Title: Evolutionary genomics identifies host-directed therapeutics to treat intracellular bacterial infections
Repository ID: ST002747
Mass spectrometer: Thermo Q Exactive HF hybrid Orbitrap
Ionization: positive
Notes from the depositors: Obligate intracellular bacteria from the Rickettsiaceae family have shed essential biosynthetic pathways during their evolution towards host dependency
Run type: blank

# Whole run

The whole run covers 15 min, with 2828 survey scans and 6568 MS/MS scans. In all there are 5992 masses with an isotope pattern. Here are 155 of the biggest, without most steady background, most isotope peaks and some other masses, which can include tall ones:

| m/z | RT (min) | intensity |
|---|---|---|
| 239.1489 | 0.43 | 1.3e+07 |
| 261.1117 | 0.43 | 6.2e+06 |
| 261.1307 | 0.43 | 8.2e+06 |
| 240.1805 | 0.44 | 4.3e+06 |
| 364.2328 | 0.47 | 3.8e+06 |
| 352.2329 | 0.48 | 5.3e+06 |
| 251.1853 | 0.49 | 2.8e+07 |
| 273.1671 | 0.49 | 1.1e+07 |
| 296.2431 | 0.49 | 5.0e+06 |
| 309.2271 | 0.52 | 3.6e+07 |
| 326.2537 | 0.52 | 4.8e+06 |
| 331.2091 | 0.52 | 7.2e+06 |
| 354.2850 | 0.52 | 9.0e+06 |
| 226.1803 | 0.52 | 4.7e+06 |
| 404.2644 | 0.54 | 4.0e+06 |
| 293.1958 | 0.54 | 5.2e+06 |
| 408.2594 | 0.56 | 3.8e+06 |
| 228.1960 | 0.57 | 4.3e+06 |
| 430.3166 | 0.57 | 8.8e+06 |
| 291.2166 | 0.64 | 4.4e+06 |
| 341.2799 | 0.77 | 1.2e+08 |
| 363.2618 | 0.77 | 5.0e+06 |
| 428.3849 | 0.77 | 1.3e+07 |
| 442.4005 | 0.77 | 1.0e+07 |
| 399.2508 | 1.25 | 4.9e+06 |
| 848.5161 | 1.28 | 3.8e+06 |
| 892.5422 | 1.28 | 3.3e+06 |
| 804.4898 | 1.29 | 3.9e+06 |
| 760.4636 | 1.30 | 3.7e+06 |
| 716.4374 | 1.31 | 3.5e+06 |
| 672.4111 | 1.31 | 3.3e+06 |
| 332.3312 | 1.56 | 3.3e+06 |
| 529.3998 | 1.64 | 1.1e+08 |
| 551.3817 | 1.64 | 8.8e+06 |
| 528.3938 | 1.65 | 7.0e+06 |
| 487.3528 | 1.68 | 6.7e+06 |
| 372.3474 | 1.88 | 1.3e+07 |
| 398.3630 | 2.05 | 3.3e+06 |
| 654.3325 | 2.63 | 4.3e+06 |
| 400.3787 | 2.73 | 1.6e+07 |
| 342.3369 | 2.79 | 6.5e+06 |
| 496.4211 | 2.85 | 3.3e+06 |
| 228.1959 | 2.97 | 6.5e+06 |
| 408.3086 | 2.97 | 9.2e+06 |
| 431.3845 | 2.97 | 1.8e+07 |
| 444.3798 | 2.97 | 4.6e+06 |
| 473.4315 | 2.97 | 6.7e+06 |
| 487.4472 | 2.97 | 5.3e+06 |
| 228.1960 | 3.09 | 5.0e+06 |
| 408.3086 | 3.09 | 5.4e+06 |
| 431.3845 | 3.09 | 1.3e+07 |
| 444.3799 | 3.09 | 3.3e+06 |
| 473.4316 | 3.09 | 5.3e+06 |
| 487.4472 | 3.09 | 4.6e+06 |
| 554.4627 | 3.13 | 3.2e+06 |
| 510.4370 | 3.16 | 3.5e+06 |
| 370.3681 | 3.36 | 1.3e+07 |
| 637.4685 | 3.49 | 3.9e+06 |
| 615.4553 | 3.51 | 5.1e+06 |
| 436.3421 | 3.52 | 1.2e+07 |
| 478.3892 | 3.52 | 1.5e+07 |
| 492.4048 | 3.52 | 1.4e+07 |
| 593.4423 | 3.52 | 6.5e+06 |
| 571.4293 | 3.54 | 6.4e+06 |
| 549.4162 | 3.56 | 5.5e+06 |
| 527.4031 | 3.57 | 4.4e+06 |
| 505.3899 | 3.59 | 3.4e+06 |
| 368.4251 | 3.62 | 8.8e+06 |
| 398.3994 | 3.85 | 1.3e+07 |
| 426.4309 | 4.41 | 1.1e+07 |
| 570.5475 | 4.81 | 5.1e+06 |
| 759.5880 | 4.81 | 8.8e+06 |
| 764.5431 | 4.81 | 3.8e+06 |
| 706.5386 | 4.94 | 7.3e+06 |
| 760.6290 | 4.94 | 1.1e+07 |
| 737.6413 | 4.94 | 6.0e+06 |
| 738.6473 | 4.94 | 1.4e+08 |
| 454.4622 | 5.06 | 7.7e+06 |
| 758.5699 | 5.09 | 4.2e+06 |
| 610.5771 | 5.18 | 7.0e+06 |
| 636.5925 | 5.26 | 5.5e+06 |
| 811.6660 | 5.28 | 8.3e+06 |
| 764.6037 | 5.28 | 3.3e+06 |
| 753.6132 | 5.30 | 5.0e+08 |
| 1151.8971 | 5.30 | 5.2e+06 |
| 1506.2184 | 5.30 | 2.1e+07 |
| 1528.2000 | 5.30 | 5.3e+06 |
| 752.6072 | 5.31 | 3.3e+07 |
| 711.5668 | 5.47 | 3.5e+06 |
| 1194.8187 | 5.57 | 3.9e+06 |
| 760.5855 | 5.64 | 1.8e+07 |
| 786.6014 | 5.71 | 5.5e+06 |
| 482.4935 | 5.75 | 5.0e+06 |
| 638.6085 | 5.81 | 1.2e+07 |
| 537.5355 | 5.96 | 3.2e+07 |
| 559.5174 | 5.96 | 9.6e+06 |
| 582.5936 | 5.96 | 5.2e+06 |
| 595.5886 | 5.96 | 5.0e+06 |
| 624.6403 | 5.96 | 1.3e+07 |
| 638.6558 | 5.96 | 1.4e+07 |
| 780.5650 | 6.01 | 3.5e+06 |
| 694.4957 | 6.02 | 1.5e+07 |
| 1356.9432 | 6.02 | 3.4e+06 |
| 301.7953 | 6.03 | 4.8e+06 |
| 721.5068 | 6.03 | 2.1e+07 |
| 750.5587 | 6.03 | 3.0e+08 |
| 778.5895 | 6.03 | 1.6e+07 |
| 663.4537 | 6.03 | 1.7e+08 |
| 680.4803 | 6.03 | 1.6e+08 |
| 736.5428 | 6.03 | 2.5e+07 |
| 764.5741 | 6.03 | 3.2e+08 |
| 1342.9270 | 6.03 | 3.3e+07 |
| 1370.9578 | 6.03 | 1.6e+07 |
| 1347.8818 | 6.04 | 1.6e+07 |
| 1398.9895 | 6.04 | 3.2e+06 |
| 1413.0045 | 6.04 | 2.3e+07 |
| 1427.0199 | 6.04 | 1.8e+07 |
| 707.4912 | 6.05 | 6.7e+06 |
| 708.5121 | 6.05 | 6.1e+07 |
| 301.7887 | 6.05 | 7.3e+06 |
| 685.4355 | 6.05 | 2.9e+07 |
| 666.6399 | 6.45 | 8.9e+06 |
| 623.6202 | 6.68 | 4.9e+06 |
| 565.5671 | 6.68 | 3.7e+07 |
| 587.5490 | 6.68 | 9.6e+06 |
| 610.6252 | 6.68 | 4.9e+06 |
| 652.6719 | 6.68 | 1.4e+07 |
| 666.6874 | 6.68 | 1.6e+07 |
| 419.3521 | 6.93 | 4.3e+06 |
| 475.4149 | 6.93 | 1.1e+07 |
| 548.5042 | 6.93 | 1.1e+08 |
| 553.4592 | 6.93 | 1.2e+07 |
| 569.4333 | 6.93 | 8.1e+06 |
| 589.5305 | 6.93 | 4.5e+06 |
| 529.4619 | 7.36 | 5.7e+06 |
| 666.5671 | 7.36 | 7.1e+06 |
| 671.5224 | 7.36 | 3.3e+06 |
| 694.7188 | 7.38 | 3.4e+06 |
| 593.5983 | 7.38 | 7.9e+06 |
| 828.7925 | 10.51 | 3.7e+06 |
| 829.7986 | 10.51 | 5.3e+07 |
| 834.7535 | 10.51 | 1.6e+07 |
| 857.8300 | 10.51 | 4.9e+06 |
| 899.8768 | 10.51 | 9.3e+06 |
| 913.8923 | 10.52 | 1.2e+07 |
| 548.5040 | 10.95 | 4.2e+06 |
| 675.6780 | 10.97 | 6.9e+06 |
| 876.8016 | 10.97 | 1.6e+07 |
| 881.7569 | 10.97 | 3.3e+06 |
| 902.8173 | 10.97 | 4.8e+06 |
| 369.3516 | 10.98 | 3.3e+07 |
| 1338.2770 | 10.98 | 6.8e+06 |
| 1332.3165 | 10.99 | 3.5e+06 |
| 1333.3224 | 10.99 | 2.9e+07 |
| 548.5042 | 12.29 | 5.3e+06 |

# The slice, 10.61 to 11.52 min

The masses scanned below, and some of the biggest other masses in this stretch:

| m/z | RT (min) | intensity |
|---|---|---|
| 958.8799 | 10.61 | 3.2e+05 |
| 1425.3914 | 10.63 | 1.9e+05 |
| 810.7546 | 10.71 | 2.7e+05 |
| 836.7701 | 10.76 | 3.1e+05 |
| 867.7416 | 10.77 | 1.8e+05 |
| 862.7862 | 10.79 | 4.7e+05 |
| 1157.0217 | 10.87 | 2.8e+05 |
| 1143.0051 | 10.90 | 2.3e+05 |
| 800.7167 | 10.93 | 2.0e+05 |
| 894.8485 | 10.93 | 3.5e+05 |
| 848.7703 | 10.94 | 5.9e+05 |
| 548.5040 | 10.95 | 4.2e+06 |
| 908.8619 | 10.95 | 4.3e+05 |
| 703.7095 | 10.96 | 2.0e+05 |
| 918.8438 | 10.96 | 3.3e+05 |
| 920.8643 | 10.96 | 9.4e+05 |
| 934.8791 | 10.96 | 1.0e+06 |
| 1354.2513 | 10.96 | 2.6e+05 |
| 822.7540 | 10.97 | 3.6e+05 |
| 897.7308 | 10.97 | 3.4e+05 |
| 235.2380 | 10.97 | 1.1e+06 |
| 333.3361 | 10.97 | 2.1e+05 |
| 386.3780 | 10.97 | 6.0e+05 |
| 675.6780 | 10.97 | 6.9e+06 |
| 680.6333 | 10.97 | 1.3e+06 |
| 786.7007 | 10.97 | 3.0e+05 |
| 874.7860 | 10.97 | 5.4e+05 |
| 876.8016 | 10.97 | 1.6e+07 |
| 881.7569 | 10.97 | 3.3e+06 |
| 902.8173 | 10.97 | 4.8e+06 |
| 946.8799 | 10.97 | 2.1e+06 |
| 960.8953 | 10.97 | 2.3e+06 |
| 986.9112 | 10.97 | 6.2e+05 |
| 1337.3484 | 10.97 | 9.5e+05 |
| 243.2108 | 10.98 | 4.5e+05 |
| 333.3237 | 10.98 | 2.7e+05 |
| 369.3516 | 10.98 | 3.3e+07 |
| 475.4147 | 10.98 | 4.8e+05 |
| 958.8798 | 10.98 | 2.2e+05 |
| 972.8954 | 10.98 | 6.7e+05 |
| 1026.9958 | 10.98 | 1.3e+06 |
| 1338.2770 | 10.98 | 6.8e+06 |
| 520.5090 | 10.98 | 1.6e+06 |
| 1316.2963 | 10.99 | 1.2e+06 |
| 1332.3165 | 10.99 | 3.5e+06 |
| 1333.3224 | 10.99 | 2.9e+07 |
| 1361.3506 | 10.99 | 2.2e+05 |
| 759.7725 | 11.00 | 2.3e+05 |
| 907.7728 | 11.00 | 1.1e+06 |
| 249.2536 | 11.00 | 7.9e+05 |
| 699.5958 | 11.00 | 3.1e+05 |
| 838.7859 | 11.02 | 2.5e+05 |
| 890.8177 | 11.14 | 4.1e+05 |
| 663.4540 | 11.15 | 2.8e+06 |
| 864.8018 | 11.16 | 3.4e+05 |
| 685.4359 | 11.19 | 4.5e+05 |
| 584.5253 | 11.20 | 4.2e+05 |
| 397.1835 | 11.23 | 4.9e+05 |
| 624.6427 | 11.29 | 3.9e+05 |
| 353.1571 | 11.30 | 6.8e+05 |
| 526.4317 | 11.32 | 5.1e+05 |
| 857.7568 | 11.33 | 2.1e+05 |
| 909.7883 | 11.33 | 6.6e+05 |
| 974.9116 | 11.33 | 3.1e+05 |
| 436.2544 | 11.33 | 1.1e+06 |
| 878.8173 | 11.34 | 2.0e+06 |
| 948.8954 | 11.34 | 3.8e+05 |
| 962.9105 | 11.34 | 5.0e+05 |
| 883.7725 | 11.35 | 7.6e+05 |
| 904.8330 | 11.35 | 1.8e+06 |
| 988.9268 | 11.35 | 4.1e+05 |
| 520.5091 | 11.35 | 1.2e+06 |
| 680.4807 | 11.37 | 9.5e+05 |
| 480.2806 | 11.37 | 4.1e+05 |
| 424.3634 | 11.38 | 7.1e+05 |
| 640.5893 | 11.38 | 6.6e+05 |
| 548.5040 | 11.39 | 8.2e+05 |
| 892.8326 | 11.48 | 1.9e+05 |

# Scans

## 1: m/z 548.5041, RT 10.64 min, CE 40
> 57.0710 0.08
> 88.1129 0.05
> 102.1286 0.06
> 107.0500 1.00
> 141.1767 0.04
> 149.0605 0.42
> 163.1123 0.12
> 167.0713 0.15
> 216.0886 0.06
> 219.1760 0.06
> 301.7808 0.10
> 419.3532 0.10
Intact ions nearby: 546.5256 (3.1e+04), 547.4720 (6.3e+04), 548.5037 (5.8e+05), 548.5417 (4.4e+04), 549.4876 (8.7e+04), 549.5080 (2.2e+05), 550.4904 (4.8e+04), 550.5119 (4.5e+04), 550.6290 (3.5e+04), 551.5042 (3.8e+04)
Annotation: Likely Irganox 1076, CCCCCCCCCCCCCCCCCCOC(=O)CCc1cc(C(C)(C)C)c(O)c(C(C)(C)C)c1 or a close isomer (C35H62O3, [M+NH4]+). Confidence 0.80. Class: Fatty Acyls.

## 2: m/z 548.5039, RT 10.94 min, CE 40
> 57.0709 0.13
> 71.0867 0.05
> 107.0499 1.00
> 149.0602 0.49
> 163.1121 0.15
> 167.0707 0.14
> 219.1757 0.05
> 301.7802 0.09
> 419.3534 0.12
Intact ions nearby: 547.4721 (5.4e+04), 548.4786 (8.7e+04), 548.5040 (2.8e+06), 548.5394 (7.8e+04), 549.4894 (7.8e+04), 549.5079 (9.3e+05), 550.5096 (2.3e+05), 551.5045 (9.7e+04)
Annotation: Likely Irganox 1076, CCCCCCCCCCCCCCCCCCOC(=O)CCc1cc(C(C)(C)C)c(O)c(C(C)(C)C)c1 or a close isomer (C35H62O3, [M+NH4]+). Confidence 0.82.

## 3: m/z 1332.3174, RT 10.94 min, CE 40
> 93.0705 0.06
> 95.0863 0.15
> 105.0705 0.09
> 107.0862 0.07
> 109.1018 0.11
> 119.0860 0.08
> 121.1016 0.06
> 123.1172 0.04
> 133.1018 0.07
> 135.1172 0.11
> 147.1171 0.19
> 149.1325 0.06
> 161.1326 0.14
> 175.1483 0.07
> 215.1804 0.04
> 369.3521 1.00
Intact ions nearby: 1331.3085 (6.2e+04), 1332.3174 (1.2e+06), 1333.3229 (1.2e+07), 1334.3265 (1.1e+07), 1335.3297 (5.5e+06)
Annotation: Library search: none. No confident formula. Low-mass fragments fit 133.1018 C10H13+, 119.0860 C9H11+, 109.1018 C8H13+, 105.0705 C8H9+, 95.0863 C7H11+.

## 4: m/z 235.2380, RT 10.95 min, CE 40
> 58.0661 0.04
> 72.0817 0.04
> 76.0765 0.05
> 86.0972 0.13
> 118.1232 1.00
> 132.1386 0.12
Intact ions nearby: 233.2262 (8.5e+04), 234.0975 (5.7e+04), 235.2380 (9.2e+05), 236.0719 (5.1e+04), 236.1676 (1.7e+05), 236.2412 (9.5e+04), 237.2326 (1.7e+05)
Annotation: Ion formula probably C12H31N2O2+. Confidence 0.58.

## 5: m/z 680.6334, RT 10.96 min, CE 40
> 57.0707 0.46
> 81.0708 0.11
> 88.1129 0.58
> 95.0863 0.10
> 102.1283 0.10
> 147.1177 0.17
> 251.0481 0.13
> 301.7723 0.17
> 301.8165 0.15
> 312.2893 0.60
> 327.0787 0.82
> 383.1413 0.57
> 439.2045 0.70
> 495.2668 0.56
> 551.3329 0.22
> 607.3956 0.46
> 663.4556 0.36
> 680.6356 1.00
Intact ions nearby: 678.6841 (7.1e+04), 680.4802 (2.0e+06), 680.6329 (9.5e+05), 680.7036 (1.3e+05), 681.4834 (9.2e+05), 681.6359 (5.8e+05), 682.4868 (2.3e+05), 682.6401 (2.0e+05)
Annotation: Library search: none. No confident formula. Low-mass fragments fit 147.1177 C11H15+, 95.0863 C7H11+, 88.1129 C5H14N+, 81.0708 C6H9+, 57.0707 C4H9+. The spectrum may be mixed.

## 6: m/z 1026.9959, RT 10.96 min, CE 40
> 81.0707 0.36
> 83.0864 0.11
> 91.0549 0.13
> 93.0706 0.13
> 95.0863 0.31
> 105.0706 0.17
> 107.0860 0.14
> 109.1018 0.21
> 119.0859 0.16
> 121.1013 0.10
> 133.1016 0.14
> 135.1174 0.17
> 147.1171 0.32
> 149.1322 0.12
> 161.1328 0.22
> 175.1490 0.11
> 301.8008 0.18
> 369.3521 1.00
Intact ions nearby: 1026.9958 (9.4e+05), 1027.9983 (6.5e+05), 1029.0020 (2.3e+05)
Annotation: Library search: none. No confident formula. Low-mass fragments fit 135.1174 C10H15+, 109.1018 C8H13+, 105.0706 C8H9+, 95.0863 C7H11+, 81.0707 C6H9+.

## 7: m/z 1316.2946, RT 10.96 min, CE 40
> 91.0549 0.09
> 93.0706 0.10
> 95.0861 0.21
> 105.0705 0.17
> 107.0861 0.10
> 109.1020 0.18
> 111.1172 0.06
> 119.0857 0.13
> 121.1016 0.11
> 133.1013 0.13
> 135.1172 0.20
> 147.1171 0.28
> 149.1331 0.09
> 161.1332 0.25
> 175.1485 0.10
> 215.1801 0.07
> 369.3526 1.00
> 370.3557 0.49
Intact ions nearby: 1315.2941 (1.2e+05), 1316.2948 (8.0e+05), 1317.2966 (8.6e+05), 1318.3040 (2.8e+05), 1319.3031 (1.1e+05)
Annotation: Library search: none. No confident formula. Low-mass fragments fit 161.1332 C12H17+, 121.1016 C9H13+, 109.1020 C8H13+, 105.0705 C8H9+, 95.0861 C7H11+.

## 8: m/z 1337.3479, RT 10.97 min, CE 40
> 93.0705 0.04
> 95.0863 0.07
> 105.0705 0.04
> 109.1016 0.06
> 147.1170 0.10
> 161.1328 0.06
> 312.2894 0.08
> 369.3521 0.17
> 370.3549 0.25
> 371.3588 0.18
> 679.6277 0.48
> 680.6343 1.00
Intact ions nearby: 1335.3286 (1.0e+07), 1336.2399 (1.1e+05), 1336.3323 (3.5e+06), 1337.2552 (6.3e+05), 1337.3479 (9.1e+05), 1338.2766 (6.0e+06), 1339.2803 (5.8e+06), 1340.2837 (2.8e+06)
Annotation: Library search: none. No confident formula. Low-mass fragments fit 109.1016 C8H13+, 95.0863 C7H11+.

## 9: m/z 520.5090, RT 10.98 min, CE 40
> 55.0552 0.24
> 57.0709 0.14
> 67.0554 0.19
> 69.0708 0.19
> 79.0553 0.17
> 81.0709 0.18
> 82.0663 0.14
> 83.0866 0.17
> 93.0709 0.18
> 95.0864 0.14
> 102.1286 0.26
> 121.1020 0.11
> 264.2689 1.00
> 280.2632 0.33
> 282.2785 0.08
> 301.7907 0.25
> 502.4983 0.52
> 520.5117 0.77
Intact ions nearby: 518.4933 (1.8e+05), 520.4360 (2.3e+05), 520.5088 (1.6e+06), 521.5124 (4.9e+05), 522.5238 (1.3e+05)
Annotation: Composition C34H66NO2+; not identified further. Confidence 0.99.

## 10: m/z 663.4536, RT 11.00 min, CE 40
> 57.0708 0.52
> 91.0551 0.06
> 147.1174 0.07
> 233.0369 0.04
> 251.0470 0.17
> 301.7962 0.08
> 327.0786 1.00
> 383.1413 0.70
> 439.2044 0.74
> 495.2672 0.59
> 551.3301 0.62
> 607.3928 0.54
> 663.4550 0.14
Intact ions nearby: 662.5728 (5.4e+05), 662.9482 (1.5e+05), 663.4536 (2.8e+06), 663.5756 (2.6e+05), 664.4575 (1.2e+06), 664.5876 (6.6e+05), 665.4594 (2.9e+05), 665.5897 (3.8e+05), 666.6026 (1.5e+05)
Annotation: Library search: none. Candidate ion formulas, none certain: C44H59N2O3+, score 0.10. Low-mass fragments fit 147.1174 C11H15+, 91.0551 C7H7+.

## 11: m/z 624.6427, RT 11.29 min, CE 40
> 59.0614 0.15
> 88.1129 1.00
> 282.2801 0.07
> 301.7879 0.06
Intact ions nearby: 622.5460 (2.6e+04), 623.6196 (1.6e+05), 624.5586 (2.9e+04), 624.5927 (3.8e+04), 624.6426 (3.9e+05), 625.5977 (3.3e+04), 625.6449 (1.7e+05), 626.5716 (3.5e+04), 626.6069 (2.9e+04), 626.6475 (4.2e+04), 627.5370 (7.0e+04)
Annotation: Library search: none. Candidate ion formulas, none certain: C44H82N+, score 0.17. Low-mass fragments fit 88.1129 C5H14N+.

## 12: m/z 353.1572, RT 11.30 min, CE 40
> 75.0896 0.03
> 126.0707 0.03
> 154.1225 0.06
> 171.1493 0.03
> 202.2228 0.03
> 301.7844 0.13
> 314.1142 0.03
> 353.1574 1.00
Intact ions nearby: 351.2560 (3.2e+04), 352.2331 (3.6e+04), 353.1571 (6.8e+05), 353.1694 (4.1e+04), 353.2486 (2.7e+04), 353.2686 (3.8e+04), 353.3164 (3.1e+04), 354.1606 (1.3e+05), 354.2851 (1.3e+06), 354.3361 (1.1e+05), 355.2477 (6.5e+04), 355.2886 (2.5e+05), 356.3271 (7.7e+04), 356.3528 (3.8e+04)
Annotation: Composition C16H26NaO7+; not identified further. This ion alone may not settle the call.

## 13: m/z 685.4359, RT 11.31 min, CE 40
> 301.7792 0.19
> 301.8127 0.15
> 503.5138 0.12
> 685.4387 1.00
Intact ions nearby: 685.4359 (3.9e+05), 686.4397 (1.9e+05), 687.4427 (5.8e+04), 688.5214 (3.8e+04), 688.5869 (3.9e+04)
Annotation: Composition C42H63NaO4P+; not identified further. This ion alone may not settle the call.

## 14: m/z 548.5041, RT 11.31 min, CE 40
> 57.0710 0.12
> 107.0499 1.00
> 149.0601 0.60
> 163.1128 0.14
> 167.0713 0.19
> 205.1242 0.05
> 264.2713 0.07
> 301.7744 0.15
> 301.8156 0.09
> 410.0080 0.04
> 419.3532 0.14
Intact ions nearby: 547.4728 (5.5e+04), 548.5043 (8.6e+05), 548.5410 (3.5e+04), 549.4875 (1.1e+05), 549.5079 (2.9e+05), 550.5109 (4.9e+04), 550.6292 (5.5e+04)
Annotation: Likely Irganox 1076, CCCCCCCCCCCCCCCCCCOC(=O)CCc1cc(C(C)(C)C)c(O)c(C(C)(C)C)c1 or a close isomer (C35H62O3, [M+NH4]+). Confidence 0.77.

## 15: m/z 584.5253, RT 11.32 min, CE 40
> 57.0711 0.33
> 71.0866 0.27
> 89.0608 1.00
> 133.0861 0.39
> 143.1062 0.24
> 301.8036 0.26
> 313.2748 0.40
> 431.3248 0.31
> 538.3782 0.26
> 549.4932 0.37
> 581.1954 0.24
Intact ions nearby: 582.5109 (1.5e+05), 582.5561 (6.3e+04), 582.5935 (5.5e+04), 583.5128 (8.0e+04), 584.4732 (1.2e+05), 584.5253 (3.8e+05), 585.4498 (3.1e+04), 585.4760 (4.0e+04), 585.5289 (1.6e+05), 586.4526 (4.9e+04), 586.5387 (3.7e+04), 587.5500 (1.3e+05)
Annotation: Ion formula probably C35H70NO5+.

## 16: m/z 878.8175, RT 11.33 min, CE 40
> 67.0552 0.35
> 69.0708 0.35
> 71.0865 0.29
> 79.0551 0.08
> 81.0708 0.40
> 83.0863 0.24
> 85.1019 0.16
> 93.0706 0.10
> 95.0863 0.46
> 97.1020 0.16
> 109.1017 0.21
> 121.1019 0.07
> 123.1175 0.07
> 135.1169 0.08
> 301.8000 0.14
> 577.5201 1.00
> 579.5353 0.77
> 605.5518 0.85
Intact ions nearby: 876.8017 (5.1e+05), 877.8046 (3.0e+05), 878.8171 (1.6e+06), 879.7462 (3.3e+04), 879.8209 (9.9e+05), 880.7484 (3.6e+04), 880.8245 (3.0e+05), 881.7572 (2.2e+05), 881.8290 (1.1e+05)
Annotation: triacylglycerol; TG 52:1; C55H104O6; [M+NH4]+. Only the total of carbons and double bonds is known.

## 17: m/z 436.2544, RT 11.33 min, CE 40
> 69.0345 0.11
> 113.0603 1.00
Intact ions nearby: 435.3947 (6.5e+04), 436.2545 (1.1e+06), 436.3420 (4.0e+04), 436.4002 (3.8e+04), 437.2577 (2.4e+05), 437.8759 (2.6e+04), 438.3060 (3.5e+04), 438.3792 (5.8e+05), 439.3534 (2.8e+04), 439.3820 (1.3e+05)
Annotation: [M+NH4]+ of C20H34O9; best candidate, uncertain: C=C(C)C(=O)OCCOCCOCCOCCOCCOCCOC(=O)C(=C)C. Confidence 0.68. Class: Carboxylic acids and derivatives.
Structure candidates for C20H34O9 [M+NH4]+, most likely first: C=C(C)C(=O)OCCOCCOCCOCCOCCOCCOC(=O)C(=C)C: 0.68 | none of these: 0.32

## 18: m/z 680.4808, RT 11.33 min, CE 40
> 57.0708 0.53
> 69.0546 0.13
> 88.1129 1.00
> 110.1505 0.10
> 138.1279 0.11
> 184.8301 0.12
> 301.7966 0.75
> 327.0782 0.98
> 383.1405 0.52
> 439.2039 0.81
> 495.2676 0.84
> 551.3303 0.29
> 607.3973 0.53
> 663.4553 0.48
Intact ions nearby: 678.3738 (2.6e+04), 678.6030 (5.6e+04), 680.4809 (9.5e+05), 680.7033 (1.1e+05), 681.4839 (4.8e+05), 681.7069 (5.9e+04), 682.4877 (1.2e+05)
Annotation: Ion formula probably C42H67NO4P+.

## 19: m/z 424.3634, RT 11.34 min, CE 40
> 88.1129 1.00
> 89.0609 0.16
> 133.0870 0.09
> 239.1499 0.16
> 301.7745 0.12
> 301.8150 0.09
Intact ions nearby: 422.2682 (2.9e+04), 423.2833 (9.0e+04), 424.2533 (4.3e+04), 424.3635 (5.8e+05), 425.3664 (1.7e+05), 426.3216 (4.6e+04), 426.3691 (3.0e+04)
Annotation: Ion formula probably C22H50NO6+. Confidence 0.89.

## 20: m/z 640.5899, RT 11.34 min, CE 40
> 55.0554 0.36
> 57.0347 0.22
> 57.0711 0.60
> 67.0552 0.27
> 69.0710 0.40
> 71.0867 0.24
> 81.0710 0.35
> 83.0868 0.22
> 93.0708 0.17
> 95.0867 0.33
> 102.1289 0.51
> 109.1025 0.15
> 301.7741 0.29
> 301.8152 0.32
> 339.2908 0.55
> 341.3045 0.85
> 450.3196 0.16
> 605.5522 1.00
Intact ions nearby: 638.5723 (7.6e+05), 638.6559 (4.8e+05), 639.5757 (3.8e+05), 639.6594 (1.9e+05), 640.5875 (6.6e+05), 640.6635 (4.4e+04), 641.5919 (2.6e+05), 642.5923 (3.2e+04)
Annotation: Ion formula probably C39H78NO5+. A better scan would help confirm this. Confidence 0.81.

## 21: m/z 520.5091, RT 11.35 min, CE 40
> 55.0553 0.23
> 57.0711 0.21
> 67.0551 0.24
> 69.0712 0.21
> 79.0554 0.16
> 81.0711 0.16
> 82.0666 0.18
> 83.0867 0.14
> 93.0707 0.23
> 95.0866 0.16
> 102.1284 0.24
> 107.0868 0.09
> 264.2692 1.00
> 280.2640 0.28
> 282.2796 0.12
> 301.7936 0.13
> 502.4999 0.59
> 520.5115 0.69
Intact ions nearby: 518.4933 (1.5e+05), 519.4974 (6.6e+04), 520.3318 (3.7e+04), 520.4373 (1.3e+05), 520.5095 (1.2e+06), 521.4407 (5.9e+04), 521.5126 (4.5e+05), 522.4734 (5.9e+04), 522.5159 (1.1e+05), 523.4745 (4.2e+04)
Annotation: Composition C34H66NO2+; not identified further. Confidence 0.99.

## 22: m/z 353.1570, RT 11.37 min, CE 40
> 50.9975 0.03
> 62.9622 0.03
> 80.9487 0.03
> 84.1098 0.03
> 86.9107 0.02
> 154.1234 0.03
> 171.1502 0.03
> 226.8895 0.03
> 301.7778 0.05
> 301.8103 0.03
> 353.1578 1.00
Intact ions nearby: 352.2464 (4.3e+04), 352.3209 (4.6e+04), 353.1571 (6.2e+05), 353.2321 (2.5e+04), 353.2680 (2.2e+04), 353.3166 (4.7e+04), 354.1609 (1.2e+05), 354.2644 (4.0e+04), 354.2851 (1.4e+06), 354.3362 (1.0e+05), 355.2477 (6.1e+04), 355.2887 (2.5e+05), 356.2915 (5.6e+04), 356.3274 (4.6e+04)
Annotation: Composition C16H26NaO7+; not identified further. This ion alone may not settle the call.

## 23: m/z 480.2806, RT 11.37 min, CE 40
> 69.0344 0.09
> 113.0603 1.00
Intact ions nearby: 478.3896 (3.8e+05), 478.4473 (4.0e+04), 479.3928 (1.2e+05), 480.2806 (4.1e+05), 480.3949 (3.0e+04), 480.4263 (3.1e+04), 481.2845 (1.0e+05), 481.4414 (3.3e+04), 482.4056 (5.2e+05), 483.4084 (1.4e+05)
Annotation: Ion formula probably C22H42NO10+. Confidence 0.73.
Structure candidates for C22H38O10 [M+NH4]+, most likely first: C=C(C)C(=O)OCCOCCOCCOCCOCCOCCOCCOC(=O)C(=C)C: 0.26 | CCC1CC(O)C(OC2CC(O)C(OC3CC(O)C(OC(C)=O)C(C)O3)C(C)O2)C(C)O1: 0.10 | C=C(C)C(=O)OCCOC(C)OCCOCCOCCOC(C)OCCOC(=O)C(=C)C: 0.08 | CCC1CC(O)C(OC2CC(O)C(OC3CC(OC(C)=O)C(O)C(C)O3)C(C)O2)C(C)O1: 0.03 | none of these: 0.53

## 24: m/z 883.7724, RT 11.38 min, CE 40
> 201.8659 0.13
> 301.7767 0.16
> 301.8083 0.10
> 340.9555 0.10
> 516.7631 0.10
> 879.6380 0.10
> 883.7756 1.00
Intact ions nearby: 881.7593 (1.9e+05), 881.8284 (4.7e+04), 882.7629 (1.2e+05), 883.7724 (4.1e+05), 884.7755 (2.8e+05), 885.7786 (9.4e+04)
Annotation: Appears at about the same time as scan 16, and the two masses fit one molecule, C55H104O6, as [M+NH4]+ there and [M+Na]+ here. That would make the ion C55H104NaO6+.

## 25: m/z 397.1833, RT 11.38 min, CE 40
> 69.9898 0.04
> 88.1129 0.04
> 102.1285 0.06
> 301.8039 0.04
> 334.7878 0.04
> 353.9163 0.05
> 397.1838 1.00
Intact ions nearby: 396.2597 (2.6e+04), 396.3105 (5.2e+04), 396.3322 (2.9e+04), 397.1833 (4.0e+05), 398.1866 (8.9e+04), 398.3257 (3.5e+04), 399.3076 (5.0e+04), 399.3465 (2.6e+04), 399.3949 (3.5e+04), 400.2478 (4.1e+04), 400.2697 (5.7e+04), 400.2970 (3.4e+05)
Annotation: Composition C18H30NaO8+; not identified further. This ion alone may not settle the call.

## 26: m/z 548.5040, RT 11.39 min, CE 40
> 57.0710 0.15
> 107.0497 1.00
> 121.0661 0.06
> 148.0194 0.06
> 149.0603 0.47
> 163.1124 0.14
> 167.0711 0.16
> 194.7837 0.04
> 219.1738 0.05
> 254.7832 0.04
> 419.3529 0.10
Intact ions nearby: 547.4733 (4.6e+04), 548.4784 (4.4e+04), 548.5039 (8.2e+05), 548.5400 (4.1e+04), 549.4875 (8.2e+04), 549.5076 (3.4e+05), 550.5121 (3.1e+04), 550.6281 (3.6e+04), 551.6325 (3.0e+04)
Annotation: Likely Irganox 1076, CCCCCCCCCCCCCCCCCCOC(=O)CCc1cc(C(C)(C)C)c(O)c(C(C)(C)C)c1 or a close isomer (C35H62O3, [M+NH4]+). Confidence 0.81. Class: Fatty Acyls.

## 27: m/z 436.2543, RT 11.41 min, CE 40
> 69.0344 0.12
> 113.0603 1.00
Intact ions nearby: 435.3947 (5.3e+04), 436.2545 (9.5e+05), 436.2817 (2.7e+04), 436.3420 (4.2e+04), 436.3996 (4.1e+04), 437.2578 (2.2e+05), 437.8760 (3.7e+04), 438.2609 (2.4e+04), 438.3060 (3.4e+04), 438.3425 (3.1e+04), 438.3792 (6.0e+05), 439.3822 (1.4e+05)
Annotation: [M+NH4]+ of C20H34O9; best candidate, uncertain: C=C(C)C(=O)OCCOCCOCCOCCOCCOCCOC(=O)C(=C)C. Confidence 0.68. Class: Carboxylic acids and derivatives.
Structure candidates for C20H34O9 [M+NH4]+, most likely first: C=C(C)C(=O)OCCOCCOCCOCCOCCOCCOC(=O)C(=C)C: 0.68 | none of these: 0.32

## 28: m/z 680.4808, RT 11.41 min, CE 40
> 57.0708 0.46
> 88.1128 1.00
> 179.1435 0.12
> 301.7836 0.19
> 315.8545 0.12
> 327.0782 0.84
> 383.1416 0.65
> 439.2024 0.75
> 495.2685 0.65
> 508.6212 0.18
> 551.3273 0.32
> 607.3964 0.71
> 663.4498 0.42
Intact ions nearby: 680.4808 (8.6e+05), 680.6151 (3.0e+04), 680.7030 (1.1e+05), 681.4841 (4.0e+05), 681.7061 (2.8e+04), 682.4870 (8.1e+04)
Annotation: Ion formula probably C42H67NO4P+.

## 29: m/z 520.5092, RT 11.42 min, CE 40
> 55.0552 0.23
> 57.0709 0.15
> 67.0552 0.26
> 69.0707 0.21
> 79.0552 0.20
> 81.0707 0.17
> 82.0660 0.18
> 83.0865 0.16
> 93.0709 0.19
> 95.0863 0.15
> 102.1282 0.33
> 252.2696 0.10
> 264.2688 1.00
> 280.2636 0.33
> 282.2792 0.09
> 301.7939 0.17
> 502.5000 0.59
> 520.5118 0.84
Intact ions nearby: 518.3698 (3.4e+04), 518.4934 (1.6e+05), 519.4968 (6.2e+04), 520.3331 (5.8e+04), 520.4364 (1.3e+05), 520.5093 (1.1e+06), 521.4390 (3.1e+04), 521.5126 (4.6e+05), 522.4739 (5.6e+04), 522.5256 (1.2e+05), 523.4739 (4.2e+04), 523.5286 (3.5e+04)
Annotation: Composition C34H66NO2+; not identified further. Confidence 0.99.

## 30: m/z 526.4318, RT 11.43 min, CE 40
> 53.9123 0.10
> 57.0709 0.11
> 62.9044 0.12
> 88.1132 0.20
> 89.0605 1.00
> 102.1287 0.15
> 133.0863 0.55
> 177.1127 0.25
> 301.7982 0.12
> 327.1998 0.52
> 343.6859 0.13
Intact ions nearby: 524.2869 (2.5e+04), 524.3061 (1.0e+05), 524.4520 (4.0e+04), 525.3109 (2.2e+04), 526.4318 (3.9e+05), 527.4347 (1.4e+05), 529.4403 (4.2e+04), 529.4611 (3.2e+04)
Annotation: C27H60NO8+; most likely C27H56O8 as [M+NH4]+. No structure assigned. Confidence 0.95. Class: Organooxygen compounds.
Structure candidates for C27H56O8 [M+NH4]+, most likely first: CCCCCCCCCCCCCOCCOCCOCCOCCOCCOCCOCCO: 0.19 | CCCCCCCCCCCC(C)OCCOCCOCCOCCOCCOCCOCCO (in silico): 0.10 | none of these: 0.71

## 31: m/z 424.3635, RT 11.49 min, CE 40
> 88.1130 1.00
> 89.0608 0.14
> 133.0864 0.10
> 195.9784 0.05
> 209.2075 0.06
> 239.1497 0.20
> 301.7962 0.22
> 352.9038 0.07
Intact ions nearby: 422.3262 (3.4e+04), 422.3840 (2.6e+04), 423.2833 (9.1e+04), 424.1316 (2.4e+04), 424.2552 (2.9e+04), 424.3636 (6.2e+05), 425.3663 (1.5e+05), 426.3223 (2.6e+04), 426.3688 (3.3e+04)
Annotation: Composition C22H50NO6+; not identified further. Confidence 0.94.

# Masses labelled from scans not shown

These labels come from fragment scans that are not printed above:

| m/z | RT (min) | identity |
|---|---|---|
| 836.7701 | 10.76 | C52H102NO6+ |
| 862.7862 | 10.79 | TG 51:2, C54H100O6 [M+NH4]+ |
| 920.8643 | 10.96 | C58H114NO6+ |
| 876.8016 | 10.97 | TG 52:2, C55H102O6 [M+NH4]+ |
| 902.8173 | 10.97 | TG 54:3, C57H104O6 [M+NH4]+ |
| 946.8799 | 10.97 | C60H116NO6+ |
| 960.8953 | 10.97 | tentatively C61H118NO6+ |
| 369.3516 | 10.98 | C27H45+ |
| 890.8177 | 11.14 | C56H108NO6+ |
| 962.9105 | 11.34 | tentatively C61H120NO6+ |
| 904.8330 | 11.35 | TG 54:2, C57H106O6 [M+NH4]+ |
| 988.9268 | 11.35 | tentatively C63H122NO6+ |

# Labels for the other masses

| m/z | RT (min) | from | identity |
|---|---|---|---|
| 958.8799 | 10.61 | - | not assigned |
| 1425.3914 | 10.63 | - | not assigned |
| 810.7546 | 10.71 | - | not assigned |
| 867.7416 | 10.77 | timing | probably [M+Na]+ of the molecule that gives 862.7862 (TG 51:2) |
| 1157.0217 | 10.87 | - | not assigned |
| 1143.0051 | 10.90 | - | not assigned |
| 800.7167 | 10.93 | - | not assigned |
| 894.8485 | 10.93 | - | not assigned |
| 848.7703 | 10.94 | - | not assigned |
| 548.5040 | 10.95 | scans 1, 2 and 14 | likely Irganox 1076 or an isomer, C35H62O3 [M+NH4]+, usually a lab contaminant |
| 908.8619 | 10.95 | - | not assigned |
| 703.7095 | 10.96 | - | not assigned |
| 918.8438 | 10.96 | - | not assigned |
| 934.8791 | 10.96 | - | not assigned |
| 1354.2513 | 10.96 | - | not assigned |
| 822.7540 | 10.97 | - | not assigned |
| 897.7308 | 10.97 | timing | probably [M+K]+ of the molecule that gives 876.8016 (TG 52:2) |
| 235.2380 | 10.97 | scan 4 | tentatively C12H31N2O2+ |
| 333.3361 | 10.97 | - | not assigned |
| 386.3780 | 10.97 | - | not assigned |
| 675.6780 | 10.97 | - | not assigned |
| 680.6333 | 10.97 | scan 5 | not assigned |
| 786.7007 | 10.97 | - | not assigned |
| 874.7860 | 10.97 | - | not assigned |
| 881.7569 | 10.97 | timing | probably [M+Na]+ of the molecule that gives 876.8016 (TG 52:2) |
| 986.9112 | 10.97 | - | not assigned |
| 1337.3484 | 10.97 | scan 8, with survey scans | probably an isotope peak of 1333.3224 |
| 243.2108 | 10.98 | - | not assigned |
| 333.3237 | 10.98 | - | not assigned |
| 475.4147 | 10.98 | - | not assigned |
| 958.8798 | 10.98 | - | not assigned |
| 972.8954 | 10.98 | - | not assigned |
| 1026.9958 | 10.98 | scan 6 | not assigned |
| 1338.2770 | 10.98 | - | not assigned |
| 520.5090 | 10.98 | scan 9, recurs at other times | C34H66NO2+ (perhaps background, or a peak's tail) |
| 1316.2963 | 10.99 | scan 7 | not assigned |
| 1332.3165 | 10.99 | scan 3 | not assigned |
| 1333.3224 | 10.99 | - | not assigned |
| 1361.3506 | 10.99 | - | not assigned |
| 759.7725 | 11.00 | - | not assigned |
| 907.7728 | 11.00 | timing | probably [M+Na]+ of the molecule that gives 902.8173 (TG 54:3) |
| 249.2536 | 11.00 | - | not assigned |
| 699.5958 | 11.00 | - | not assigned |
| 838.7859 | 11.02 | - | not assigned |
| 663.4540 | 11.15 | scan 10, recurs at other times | not assigned (perhaps background, or a peak's tail) |
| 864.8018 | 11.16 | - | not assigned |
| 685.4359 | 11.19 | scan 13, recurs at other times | probably C42H63NaO4P+ (perhaps background, or a peak's tail) |
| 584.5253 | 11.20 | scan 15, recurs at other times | tentatively C35H70NO5+ (perhaps background, or a peak's tail) |
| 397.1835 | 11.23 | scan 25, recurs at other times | probably C18H30NaO8+ (perhaps background, or a peak's tail) |
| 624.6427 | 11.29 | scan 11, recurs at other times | not assigned (perhaps background, or a peak's tail) |
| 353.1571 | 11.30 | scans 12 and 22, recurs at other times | probably C16H26NaO7+ (perhaps background, or a peak's tail) |
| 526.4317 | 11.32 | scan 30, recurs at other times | probably C27H56O8 [M+NH4]+ (perhaps background, or a peak's tail) |
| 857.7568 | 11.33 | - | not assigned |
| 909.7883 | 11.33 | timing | probably [M+Na]+ of the molecule that gives 904.8330 (TG 54:2) |
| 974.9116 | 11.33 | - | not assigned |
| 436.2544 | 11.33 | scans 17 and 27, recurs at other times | tentatively C=C(C)C(=O)OCCOCCOCCOCCOCCOCCOC(=O)C(=C)C, C20H34O9 [M+NH4]+, usually a lab contaminant (perhaps background, or a peak's tail) |
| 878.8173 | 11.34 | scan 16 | TG 52:1, C55H104O6 [M+NH4]+ |
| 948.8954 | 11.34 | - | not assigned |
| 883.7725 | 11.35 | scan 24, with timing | probably [M+Na]+ of the molecule that gives 878.8173 (TG 52:1) |
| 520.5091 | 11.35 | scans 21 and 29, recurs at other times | C34H66NO2+ (perhaps background, or a peak's tail) |
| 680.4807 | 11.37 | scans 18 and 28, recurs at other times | tentatively C42H67NO4P+ (perhaps background, or a peak's tail) |
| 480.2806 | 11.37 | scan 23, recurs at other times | tentatively C22H42NO10+ (perhaps background, or a peak's tail) |
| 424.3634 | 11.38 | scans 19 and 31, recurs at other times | tentatively C22H50NO6+ (perhaps background, or a peak's tail) |
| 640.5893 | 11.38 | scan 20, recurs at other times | tentatively C39H78NO5+ (perhaps background, or a peak's tail) |
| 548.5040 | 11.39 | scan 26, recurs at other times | likely Irganox 1076 or an isomer, C35H62O3 [M+NH4]+, usually a lab contaminant (perhaps background, or a peak's tail) |
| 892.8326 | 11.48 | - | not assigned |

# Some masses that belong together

- At 10.79 min, 2 masses probably come from one molecule, TG 51:2 (C54H100O6): 862.7862 [M+NH4]+ and 867.7416 [M+Na]+.
- At 10.97 min, 3 masses probably come from one molecule, TG 52:2 (C55H102O6): 876.8016 [M+NH4]+, 881.7569 [M+Na]+ and 897.7308 [M+K]+.
- At 10.97 min, 2 masses probably come from one molecule, TG 54:3 (C57H104O6): 902.8173 [M+NH4]+ and 907.7728 [M+Na]+.
- At 11.34 min, 2 masses probably come from one molecule, TG 52:1 (C55H104O6): 878.8173 [M+NH4]+ and 883.7725 [M+Na]+.
- At 11.35 min, 2 masses probably come from one molecule, TG 54:2 (C57H106O6): 904.8330 [M+NH4]+ and 909.7883 [M+Na]+.